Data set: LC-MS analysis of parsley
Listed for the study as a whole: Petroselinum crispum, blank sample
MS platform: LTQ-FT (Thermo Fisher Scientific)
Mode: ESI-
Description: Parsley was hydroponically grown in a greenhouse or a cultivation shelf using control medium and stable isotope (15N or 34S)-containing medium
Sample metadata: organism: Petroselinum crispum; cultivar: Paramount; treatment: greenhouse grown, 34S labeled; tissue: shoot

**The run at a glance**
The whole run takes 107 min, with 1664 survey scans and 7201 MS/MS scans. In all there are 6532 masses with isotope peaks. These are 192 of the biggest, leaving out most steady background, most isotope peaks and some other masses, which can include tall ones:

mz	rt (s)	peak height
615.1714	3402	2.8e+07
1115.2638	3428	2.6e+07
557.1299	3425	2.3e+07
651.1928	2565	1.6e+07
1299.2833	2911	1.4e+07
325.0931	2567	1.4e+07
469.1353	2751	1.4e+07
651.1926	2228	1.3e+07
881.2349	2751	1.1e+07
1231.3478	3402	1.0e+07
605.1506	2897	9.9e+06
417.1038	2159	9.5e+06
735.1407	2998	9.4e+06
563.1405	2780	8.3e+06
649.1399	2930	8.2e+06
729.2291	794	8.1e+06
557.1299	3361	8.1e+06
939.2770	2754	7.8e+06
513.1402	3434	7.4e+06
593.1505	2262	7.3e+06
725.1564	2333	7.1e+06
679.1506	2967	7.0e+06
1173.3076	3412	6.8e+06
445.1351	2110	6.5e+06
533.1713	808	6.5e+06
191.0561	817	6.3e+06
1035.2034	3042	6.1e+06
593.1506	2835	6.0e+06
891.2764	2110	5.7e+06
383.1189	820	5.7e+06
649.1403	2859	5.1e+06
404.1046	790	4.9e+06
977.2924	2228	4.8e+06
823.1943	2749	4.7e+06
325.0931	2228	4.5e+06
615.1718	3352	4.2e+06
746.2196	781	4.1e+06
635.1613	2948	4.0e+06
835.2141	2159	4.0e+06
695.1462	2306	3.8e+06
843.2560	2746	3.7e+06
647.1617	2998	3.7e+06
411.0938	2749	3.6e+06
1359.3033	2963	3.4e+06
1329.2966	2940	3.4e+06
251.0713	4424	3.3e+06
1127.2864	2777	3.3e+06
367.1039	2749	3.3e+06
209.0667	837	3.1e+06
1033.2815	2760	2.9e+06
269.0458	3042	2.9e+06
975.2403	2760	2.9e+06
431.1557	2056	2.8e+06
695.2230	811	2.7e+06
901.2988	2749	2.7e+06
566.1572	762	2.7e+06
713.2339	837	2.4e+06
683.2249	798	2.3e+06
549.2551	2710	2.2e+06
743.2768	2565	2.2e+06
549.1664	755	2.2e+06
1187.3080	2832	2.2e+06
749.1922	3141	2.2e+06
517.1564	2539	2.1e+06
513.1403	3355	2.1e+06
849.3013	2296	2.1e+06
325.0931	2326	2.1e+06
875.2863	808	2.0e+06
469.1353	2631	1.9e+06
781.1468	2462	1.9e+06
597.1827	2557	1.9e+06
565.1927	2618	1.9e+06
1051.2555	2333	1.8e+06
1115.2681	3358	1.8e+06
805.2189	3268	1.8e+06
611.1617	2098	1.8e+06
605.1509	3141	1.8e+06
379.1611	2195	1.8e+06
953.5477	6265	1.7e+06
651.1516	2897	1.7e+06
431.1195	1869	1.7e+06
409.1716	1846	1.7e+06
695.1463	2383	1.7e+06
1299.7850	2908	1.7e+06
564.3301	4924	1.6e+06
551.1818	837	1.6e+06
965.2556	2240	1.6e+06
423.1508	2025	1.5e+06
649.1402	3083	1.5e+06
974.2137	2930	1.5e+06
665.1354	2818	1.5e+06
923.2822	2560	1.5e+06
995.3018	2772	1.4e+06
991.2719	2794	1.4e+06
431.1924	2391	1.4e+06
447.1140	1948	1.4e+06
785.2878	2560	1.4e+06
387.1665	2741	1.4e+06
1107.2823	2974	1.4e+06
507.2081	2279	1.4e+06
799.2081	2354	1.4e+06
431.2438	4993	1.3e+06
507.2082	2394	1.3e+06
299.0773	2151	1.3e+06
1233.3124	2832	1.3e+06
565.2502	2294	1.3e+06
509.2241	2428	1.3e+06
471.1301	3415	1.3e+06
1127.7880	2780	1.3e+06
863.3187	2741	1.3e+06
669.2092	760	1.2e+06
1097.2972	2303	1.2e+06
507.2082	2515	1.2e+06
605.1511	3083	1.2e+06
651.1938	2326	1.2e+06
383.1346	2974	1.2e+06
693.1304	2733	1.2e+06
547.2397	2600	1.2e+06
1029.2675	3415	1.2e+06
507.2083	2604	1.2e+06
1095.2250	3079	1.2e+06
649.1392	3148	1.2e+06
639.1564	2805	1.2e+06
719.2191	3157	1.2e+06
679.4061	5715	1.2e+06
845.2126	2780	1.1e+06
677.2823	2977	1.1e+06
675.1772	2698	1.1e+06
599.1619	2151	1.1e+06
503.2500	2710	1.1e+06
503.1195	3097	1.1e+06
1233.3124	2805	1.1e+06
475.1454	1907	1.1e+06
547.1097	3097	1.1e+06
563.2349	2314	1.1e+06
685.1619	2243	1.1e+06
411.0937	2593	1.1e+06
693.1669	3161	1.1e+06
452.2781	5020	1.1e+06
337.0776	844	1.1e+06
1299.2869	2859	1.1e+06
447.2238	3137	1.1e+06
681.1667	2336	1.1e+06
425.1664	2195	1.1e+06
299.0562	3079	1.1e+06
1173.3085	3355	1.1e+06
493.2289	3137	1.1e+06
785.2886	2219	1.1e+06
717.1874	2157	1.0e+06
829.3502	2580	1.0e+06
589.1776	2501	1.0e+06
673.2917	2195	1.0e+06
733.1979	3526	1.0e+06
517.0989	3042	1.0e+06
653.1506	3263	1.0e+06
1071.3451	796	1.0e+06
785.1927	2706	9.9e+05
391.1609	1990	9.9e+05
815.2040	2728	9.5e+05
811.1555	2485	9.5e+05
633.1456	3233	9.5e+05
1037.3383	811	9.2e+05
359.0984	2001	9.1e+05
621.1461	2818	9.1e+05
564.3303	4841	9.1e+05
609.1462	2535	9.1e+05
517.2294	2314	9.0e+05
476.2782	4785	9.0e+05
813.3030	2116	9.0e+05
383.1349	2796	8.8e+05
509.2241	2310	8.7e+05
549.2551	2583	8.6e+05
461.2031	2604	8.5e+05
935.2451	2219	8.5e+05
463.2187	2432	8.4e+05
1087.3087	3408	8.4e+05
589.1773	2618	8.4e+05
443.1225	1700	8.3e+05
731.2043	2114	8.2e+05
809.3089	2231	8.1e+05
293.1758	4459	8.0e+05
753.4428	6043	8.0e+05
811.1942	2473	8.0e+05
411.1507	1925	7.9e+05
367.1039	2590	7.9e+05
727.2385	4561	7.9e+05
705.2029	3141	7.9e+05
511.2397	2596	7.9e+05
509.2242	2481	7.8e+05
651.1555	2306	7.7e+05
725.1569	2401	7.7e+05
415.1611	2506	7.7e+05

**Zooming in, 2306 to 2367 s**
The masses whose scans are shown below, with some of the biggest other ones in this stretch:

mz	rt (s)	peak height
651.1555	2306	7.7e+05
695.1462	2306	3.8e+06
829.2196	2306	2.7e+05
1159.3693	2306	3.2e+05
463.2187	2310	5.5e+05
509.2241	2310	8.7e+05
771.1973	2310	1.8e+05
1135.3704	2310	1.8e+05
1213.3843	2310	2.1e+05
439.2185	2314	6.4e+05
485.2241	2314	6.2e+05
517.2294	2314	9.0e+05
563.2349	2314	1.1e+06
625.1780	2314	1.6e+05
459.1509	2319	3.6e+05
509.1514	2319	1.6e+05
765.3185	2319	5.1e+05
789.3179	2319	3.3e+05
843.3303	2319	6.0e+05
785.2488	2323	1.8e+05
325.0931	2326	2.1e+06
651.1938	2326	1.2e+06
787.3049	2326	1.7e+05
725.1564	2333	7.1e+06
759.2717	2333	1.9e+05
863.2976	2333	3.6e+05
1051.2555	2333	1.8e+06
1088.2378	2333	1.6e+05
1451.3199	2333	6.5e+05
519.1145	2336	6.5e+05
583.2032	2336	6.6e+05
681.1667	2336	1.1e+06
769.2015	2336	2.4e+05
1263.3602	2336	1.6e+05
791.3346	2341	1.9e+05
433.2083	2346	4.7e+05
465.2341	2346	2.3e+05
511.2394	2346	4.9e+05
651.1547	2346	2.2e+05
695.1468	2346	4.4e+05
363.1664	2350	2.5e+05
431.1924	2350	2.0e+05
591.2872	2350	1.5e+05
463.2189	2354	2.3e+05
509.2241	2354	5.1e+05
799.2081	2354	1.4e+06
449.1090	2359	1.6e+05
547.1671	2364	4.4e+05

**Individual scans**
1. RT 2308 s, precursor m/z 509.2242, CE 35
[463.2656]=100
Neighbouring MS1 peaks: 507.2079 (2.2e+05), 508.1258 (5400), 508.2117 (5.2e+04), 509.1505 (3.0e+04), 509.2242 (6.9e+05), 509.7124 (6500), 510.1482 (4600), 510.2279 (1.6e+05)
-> Ion formula probably C22H37O13-. Another ion of the same compound would help confirm this. Much of the strong signal is not assigned to this ion.

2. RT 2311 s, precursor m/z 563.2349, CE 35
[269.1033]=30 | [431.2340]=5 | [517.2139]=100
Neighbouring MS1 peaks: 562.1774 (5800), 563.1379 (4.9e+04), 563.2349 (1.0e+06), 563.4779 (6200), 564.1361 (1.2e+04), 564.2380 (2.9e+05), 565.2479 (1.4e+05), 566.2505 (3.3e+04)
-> Composition C25H39O14-; not identified further. This scan alone may not settle the call. Much of the strong signal is not assigned to this ion.

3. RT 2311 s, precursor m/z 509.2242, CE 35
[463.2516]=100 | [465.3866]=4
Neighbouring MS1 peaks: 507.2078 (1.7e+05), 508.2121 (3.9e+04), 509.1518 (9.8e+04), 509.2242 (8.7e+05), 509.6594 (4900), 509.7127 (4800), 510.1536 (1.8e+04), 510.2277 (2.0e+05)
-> Ion formula probably C22H37O13-. Another ion of the same compound would help confirm this. Much of the strong signal is not assigned to this ion.

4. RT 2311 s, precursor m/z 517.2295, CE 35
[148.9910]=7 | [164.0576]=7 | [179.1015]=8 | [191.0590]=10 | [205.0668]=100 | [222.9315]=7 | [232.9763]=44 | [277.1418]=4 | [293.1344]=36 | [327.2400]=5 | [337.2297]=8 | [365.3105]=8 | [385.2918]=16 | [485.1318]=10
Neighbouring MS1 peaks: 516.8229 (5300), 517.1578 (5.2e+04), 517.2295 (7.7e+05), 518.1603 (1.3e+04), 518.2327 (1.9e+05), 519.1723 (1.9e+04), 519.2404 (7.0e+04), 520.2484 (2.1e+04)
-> Ion formula probably C24H37O12-. Another ion of the same compound would help confirm this. Much of the strong signal is not assigned to this ion.

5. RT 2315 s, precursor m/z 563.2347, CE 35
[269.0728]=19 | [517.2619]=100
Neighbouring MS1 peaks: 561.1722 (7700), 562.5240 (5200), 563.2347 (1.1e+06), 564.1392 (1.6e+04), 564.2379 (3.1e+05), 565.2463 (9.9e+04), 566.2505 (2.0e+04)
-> Ion formula probably C25H39O14-. This scan alone may not settle the call. Much of the strong signal is not assigned to this ion.

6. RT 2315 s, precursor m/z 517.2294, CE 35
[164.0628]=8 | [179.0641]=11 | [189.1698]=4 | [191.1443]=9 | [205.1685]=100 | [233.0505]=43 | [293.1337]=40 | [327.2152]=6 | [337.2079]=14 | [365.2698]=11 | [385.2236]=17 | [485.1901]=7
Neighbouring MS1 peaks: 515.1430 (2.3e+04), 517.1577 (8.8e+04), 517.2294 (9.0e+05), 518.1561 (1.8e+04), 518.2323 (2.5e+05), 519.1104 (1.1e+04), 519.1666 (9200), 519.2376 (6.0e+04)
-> Ion formula probably C24H37O12-. Another ion of the same compound would help confirm this. Much of the strong signal is not assigned to this ion.

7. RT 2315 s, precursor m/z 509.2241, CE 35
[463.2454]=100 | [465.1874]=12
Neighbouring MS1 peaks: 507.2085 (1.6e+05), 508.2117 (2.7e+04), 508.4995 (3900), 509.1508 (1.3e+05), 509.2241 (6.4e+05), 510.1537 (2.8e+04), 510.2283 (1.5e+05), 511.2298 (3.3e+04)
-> Ion formula probably C22H37O13-. Another ion of the same compound would help confirm this. Much of the strong signal is not assigned to this ion.

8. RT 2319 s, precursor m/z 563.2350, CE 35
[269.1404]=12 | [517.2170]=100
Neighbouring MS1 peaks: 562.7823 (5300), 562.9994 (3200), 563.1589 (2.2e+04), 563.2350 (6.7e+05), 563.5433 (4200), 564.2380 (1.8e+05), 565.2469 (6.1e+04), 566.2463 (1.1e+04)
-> Composition C25H39O14-; not identified further. This scan alone may not settle the call. Much of the strong signal is not assigned to this ion.

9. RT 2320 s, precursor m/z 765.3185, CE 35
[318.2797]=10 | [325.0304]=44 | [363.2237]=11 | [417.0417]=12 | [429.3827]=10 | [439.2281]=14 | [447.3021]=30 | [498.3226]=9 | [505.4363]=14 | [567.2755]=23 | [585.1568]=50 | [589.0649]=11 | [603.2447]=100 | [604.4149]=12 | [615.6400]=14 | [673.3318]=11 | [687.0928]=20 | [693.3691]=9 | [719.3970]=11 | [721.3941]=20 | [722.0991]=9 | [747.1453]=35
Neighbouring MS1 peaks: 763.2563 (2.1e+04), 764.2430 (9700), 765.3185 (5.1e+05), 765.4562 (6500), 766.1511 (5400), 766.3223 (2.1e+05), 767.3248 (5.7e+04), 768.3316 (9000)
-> Ion formula probably C34H53O19-. This scan alone may not settle the call.

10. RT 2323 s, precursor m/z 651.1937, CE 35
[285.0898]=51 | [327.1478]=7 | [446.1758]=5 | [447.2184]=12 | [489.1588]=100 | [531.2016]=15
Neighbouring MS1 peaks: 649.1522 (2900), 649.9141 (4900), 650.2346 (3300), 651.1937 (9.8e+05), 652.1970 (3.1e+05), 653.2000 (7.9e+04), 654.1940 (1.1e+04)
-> Ion formula probably C30H35O16-. This scan alone may not settle the call.

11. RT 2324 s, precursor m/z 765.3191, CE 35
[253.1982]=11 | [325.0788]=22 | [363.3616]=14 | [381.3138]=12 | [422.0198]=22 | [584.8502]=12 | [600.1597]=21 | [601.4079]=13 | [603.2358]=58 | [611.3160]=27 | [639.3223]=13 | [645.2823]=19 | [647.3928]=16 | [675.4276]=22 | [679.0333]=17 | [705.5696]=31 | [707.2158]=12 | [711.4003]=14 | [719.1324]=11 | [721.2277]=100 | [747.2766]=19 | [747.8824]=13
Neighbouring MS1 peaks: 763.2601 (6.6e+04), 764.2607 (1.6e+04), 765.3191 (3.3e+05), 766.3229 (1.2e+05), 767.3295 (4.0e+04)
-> Ion formula probably C34H53O19-. This scan alone may not settle the call. Much of the strong signal is not assigned to this ion.

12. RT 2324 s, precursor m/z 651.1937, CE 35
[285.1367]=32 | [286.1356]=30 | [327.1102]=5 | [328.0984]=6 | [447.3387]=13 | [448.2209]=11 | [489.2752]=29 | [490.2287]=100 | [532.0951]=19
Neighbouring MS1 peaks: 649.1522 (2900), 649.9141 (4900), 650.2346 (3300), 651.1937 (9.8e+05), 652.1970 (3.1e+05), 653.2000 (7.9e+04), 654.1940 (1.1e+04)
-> Ion formula probably C30H35O16-. This scan alone may not settle the call. Much of the strong signal is not assigned to this ion.

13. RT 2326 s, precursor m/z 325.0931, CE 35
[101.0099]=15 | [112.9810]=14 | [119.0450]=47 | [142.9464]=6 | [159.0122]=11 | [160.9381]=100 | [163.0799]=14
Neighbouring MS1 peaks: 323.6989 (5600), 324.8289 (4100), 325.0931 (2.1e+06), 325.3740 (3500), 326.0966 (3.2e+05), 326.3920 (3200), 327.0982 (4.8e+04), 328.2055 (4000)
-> Ion formula probably C15H17O8-. This scan alone may not settle the call. Much of the strong signal is not assigned to this ion.

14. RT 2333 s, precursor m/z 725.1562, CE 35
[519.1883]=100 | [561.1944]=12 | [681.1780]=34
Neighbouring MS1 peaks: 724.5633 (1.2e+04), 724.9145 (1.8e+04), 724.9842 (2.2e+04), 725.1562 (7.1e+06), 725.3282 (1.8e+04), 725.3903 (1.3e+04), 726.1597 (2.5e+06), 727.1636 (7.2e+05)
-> No formula scored well. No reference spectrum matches.

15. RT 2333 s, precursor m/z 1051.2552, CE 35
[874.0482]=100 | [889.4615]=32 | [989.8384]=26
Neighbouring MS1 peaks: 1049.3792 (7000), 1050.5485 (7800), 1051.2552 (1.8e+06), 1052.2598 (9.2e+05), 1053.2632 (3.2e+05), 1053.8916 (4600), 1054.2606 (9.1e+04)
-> Ion formula probably C46H51O28-. This scan alone may not settle the call. Much of the strong signal is not assigned to this ion.

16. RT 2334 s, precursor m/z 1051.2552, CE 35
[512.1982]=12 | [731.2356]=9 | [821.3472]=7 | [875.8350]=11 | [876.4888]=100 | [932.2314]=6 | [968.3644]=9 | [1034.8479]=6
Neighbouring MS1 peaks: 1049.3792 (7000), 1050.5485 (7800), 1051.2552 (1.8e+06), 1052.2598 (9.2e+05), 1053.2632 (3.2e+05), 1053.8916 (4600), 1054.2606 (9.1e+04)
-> Ion formula probably C46H51O28-. This scan alone may not settle the call. Much of the strong signal is not assigned to this ion.

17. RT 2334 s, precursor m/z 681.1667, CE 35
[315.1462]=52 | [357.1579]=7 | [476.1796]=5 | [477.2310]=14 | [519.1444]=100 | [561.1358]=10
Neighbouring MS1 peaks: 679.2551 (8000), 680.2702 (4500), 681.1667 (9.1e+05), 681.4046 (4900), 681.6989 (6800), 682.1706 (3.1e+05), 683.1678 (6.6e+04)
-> Ion formula probably C30H33O18-. This scan alone may not settle the call. Much of the strong signal is not assigned to this ion.

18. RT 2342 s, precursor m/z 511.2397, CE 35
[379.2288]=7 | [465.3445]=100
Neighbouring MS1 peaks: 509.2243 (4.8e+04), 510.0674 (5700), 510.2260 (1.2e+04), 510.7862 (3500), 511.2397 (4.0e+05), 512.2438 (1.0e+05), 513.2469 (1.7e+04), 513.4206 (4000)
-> Ion formula probably C22H39O13-. This scan alone may not settle the call. Much of the strong signal is not assigned to this ion.

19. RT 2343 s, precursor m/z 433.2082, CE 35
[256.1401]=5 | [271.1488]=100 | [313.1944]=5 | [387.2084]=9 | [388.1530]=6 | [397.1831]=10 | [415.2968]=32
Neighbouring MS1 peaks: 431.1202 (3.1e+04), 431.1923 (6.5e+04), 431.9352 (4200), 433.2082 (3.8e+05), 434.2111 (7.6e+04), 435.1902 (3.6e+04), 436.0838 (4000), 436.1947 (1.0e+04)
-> Ion formula probably C20H33O10-. Much of the strong signal is not assigned to this ion.

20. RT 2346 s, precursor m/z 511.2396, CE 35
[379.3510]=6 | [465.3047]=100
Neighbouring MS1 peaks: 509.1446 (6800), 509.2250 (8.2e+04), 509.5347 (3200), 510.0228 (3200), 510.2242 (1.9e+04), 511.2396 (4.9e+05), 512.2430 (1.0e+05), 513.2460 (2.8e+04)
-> Ion formula probably C22H39O13-. This scan alone may not settle the call. Much of the strong signal is not assigned to this ion.

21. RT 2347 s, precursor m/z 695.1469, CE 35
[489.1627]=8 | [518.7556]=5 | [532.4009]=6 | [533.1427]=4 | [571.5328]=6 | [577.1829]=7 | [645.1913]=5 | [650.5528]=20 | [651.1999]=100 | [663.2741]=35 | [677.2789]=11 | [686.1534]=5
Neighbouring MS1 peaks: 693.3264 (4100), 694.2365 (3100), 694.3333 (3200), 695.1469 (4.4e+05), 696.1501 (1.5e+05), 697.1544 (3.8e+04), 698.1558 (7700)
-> Ion formula probably C30H31O19-. Much of the strong signal is not assigned to this ion.

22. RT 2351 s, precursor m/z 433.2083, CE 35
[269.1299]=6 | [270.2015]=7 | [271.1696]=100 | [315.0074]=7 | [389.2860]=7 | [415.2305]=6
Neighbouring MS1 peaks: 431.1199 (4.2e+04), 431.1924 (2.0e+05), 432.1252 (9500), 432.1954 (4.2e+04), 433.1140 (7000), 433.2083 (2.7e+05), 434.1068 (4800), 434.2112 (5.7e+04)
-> Ranked ion formulas (unconfirmed): C21H29N4O6- 0.22. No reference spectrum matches.

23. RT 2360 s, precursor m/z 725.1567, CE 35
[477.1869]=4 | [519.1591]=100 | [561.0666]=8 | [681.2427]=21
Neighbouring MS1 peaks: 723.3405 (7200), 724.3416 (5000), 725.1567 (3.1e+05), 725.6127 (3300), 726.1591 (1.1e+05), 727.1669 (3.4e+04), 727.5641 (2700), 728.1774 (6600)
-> Ion formula probably C31H33O20-. This scan alone may not settle the call.

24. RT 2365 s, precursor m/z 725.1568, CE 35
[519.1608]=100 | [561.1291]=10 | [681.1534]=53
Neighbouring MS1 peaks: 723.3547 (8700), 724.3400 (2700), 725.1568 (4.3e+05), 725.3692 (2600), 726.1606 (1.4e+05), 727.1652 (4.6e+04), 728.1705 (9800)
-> Ion formula probably C31H33O20-. This scan alone may not settle the call.

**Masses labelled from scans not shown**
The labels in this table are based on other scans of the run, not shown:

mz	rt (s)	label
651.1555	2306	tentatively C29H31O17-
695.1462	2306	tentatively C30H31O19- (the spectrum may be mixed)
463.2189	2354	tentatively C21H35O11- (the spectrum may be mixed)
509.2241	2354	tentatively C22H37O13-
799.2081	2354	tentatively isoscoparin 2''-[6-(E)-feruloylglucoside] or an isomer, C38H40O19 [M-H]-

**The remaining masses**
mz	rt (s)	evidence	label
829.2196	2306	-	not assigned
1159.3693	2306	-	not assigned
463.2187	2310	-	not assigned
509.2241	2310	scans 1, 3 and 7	tentatively C22H37O13- (the spectrum may be mixed)
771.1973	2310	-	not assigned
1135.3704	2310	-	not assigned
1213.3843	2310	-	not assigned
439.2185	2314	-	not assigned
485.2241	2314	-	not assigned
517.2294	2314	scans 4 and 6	tentatively C24H37O12- (the spectrum may be mixed)
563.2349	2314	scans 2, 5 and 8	probably C25H39O14- (the spectrum may be mixed)
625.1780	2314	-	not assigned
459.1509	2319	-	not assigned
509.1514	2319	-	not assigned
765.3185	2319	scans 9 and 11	tentatively C34H53O19-
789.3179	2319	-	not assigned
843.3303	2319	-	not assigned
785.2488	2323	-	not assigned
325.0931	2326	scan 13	tentatively C15H17O8- (the spectrum may be mixed)
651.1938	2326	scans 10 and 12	tentatively C30H35O16-
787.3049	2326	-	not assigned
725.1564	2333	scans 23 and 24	tentatively C31H33O20-
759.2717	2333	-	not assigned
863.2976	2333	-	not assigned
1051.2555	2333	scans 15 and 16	tentatively C46H51O28- (the spectrum may be mixed)
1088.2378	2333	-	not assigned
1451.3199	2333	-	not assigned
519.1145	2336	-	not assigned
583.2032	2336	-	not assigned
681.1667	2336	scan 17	tentatively C30H33O18- (the spectrum may be mixed)
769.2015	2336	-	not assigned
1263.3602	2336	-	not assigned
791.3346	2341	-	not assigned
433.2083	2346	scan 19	tentatively C20H33O10- (the spectrum may be mixed)
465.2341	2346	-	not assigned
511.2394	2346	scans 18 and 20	tentatively C22H39O13- (the spectrum may be mixed)
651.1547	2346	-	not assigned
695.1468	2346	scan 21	tentatively C30H31O19- (the spectrum may be mixed)
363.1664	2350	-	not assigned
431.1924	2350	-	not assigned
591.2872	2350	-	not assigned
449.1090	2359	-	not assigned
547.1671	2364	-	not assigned